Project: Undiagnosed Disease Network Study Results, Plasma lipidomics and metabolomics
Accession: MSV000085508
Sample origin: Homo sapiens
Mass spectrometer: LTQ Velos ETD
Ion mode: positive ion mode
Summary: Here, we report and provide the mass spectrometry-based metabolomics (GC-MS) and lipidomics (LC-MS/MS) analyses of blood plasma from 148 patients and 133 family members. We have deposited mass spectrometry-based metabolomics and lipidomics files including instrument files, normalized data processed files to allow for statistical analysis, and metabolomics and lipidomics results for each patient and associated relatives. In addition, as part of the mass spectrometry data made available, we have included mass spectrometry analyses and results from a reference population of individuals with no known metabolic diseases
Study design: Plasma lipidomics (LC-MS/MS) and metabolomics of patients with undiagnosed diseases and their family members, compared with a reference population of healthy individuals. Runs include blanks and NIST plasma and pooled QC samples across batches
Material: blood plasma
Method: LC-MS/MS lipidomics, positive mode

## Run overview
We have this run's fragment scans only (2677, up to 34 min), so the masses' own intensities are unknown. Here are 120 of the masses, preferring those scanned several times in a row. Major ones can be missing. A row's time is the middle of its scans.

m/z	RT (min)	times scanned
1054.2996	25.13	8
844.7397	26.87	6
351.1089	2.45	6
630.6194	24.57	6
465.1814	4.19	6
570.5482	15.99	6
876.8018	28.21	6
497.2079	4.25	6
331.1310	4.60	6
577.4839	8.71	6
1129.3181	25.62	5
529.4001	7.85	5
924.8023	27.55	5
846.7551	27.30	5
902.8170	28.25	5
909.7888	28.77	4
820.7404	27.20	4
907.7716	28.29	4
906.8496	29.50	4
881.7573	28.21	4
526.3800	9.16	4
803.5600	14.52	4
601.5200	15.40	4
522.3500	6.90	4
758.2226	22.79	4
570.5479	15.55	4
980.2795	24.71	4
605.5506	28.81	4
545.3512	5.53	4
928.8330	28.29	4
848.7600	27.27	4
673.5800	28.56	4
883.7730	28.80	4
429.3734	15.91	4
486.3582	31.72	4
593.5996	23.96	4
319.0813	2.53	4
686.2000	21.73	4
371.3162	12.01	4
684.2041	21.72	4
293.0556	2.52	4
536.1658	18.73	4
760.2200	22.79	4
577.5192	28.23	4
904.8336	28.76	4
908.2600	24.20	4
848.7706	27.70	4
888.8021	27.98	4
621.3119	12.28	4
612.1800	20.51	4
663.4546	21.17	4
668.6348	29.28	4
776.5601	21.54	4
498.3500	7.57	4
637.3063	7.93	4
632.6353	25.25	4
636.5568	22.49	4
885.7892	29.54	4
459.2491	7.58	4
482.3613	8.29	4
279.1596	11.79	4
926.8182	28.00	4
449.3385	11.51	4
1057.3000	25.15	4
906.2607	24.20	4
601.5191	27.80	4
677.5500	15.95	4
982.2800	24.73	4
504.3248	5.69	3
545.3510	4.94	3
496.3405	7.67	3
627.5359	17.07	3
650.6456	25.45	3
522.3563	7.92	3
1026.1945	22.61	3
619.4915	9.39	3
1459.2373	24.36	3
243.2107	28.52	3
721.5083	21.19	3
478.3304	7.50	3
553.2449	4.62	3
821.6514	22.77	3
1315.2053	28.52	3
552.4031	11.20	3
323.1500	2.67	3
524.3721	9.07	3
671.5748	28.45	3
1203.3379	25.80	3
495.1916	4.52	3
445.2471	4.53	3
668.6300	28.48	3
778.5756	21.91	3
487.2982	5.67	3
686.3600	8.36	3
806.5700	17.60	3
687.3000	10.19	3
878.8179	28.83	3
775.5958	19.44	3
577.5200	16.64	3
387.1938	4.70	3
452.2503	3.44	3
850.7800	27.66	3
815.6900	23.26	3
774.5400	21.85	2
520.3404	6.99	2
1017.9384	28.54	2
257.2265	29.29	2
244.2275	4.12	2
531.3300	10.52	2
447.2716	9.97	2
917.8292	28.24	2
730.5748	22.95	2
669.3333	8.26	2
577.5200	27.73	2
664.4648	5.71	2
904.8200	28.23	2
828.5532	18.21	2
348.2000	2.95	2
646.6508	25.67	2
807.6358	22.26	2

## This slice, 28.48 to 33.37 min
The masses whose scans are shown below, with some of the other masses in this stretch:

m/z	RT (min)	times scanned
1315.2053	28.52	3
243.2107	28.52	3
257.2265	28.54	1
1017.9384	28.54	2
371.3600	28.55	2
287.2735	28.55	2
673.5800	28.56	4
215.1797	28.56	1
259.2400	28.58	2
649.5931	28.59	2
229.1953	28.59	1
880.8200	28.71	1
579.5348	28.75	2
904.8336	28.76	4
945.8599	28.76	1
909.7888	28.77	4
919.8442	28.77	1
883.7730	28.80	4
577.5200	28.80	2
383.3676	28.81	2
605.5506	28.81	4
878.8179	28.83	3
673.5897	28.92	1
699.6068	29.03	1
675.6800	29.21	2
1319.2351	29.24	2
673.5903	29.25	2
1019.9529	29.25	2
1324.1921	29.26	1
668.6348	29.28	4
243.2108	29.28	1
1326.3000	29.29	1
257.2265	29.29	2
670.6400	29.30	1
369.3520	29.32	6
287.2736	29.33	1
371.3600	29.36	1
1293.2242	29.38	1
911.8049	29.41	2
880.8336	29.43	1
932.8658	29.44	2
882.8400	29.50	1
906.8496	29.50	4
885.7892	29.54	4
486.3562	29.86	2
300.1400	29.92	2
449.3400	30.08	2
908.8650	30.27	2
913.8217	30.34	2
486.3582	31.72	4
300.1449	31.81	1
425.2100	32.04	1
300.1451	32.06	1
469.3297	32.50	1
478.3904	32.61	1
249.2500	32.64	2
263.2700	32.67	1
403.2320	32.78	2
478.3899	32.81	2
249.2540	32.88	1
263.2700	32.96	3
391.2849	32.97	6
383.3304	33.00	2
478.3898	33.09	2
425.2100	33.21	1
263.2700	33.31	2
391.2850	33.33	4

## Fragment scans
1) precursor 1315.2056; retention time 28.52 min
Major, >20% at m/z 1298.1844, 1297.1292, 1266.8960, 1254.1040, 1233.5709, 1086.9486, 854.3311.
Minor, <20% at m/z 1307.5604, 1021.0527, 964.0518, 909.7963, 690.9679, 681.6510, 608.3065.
Composition C90H156NO4+; not identified further. This ion alone may not settle the call.

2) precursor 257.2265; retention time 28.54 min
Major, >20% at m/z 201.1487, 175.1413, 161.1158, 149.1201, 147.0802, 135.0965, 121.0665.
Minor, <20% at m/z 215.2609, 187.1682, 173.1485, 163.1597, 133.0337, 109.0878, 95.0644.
Composition C19H29+; not identified further. A better scan would help confirm this. Much of the strong signal is not assigned to this ion.

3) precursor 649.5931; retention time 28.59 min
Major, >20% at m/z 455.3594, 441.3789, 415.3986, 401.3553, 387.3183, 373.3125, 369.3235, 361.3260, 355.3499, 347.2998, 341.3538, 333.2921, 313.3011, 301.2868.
Best ion formula, uncertain: C45H77O2+. A better scan would help confirm this. Much of the strong signal is not assigned to this ion.

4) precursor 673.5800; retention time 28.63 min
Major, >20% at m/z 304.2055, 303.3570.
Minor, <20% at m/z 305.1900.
Best ion formula, uncertain: C45H76NaO2+. The selected precursor is its M+2 isotope peak.

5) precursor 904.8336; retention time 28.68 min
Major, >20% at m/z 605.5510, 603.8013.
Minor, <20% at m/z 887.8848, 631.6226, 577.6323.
Best ion formula, uncertain: C57H110NO6+.
Peaks:
  605.5510 = C39H73O4+

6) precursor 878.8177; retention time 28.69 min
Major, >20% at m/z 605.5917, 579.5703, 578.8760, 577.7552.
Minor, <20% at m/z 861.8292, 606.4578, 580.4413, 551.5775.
Best ion formula, uncertain: C55H108NO6+. A better scan would help confirm this.

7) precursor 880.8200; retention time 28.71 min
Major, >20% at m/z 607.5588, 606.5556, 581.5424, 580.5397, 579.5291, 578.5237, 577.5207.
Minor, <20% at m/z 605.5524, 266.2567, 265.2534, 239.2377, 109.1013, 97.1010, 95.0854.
Best ion formula, uncertain: C55H108NO6+. The selected precursor is its M+2 isotope peak.

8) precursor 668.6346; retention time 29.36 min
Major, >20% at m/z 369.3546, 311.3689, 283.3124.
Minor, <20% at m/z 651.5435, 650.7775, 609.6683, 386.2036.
Fragments are those of a cholesteryl ester. Mass fits CE 18:1, C45H78O2, as [M+NH4]+.
Peaks:
  311.3689 = C22H47+

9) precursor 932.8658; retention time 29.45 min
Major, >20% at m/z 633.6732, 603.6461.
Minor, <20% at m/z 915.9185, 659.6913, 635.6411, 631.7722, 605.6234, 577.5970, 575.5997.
Composition C59H114NO6+; not identified further. A better scan would help confirm this.

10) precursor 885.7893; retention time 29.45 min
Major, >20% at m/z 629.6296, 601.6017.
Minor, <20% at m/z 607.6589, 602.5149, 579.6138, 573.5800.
Composition C55H106NaO6+; not identified further. A better scan would help confirm this.

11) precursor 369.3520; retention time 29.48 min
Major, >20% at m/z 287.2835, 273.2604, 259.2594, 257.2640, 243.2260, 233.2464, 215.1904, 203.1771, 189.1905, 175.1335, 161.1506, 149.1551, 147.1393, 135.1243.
Best ion formula, uncertain: C27H45+. A better scan would help confirm this. Much of the strong signal is not assigned to this ion.

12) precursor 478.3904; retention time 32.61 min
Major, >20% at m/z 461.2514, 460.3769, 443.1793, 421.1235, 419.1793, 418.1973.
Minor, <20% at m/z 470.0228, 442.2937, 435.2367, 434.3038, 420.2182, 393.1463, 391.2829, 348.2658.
Best ion formula, uncertain: C29H52NO4+.

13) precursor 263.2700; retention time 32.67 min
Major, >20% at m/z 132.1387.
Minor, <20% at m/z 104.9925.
Best ion formula, uncertain: C14H35N2O2+.
Peaks:
  132.1387 = C7H18NO+

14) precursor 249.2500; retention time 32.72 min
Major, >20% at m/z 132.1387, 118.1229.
Formula: undetermined. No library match.

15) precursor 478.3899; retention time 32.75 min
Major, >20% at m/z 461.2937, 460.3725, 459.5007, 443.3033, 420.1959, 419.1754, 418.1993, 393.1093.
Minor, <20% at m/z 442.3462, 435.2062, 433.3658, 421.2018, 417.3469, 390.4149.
Best ion formula, uncertain: C29H52NO4+. A better scan would help confirm this.

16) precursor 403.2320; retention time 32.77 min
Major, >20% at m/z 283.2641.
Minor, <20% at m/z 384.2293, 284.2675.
Best ion formula, uncertain: C20H35O8+. A better scan would help confirm this.

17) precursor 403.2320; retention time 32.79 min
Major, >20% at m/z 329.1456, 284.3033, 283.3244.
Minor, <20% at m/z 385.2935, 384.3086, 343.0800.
Best ion formula, uncertain: C20H35O8+. A better scan would help confirm this. Much of the strong signal is not assigned to this ion.

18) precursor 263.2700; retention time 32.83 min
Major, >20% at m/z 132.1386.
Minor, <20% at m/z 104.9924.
Best ion formula, uncertain: C14H35N2O2+.
Peaks:
  132.1386 = C7H18NO+

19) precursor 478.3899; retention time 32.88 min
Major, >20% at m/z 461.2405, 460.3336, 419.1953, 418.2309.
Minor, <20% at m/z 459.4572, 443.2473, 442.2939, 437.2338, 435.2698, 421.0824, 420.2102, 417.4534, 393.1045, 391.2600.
Best ion formula, uncertain: C29H52NO4+. A better scan would help confirm this. Much of the strong signal is not assigned to this ion.

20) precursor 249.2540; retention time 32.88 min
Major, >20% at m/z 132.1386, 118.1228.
By mass alone: 132.1386 C7H18NO+, 118.1228 C6H16NO+. Formula: undetermined. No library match.

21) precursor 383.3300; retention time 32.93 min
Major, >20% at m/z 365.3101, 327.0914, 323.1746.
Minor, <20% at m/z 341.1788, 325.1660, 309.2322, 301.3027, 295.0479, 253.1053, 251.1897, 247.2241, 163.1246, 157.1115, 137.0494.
Best ion formula, uncertain: C27H43O+. A better scan would help confirm this.

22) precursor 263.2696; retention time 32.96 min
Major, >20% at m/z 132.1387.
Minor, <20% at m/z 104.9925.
Best ion formula, uncertain: C14H35N2O2+.
Peaks:
  132.1387 = C7H18NO+

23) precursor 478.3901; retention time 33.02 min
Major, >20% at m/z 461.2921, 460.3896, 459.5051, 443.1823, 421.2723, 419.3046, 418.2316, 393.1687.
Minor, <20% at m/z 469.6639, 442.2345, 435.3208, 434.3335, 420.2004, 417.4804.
Best ion formula, uncertain: C29H52NO4+. A better scan would help confirm this.

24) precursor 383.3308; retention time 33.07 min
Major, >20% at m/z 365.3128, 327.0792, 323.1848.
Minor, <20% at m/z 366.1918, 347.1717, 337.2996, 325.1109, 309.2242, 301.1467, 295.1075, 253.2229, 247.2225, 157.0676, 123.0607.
Best ion formula, uncertain: C27H43O+. A better scan would help confirm this.

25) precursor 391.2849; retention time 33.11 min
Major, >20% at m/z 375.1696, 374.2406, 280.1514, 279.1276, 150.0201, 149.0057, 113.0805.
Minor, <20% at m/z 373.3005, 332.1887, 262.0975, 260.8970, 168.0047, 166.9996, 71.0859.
Best ion formula, uncertain: C24H39O4+. Much of the strong signal is not assigned to this ion.

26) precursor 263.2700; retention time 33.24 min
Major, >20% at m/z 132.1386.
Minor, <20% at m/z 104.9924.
Best ion formula, uncertain: C14H35N2O2+.
Peaks:
  132.1386 = C7H18NO+

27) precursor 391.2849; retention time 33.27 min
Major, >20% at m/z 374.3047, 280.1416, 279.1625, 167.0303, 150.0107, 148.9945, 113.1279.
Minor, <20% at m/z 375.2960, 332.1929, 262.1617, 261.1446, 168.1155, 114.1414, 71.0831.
Best ion formula, uncertain: C24H39O4+. Much of the strong signal is not assigned to this ion.

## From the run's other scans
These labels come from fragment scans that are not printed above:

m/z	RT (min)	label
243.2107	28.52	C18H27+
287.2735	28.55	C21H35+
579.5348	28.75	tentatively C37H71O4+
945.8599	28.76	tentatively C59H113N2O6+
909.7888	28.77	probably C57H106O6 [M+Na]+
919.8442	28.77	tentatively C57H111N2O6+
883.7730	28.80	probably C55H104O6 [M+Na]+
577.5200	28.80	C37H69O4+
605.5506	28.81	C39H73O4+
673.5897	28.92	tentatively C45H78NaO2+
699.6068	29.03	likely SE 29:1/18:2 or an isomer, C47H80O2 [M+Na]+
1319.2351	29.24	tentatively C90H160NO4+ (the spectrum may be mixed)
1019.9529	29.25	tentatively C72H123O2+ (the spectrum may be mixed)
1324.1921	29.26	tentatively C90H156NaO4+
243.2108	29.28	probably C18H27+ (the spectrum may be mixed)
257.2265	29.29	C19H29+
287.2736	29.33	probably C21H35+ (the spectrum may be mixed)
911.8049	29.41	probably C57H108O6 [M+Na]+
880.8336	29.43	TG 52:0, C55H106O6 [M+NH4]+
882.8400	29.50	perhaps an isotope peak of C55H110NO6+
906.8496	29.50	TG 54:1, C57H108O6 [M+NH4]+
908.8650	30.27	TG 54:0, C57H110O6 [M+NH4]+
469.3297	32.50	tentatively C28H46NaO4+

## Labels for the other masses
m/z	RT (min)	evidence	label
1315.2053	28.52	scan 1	probably C90H156NO4+
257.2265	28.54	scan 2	probably C19H29+ (the spectrum may be mixed)
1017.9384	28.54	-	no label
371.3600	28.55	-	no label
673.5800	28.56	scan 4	perhaps an isotope peak of C45H76NaO2+
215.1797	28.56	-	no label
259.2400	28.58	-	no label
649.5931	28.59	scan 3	tentatively C45H77O2+ (the spectrum may be mixed)
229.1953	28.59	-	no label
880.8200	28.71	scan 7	perhaps an isotope peak of C55H108NO6+
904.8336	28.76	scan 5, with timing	probably [M+NH4]+ of the molecule that gives 909.7888 (C57H106O6)
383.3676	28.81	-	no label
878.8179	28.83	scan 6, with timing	probably [M+NH4]+ of the molecule that gives 883.7730 (C55H104O6)
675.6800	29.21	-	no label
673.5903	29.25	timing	probably [M+Na]+ of the molecule that gives 668.6348 (CE 18:1)
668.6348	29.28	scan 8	CE 18:1, C45H78O2 [M+NH4]+
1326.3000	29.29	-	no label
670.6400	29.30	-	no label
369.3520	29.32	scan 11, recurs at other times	tentatively C27H45+ (the spectrum may be mixed) (perhaps background, or a peak's tail)
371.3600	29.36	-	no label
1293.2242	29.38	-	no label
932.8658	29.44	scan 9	probably C59H114NO6+
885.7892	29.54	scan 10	probably C55H106NaO6+
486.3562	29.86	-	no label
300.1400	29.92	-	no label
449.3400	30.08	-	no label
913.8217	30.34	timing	probably [M+Na]+ of the molecule that gives 908.8650 (TG 54:0)
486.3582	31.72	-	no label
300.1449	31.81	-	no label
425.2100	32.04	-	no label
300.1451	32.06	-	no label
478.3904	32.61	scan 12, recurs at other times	tentatively C29H52NO4+ (perhaps background, or a peak's tail)
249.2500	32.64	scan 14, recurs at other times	no label (perhaps background, or a peak's tail)
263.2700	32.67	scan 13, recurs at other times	tentatively C14H35N2O2+ (perhaps background, or a peak's tail)
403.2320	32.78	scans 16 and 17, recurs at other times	tentatively C20H35O8+ (perhaps background, or a peak's tail)
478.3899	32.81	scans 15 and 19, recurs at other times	tentatively C29H52NO4+ (perhaps background, or a peak's tail)
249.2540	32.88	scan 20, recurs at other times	no label (perhaps background, or a peak's tail)
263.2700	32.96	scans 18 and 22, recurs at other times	tentatively C14H35N2O2+ (perhaps background, or a peak's tail)
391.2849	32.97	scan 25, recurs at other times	tentatively C24H39O4+ (the spectrum may be mixed) (perhaps background, or a peak's tail)
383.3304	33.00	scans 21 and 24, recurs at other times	tentatively C27H43O+ (perhaps background, or a peak's tail)
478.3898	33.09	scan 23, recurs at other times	tentatively C29H52NO4+ (perhaps background, or a peak's tail)
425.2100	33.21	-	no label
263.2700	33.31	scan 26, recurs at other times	tentatively C14H35N2O2+ (perhaps background, or a peak's tail)
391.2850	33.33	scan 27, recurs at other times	tentatively C24H39O4+ (the spectrum may be mixed) (perhaps background, or a peak's tail)

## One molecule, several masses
- At 28.77 min, 2 masses probably come from one molecule, C57H106O6: 909.7888 [M+Na]+ and 904.8336 [M+NH4]+.
- At 28.80 min, 2 masses probably come from one molecule, C55H104O6: 883.7730 [M+Na]+ and 878.8179 [M+NH4]+.
- At 29.28 min, 2 masses probably come from one molecule, CE 18:1 (C45H78O2): 668.6348 [M+NH4]+ and 673.5903 [M+Na]+.
- At 30.27 min, 2 masses probably come from one molecule, TG 54:0 (C57H110O6): 908.8650 [M+NH4]+ and 913.8217 [M+Na]+.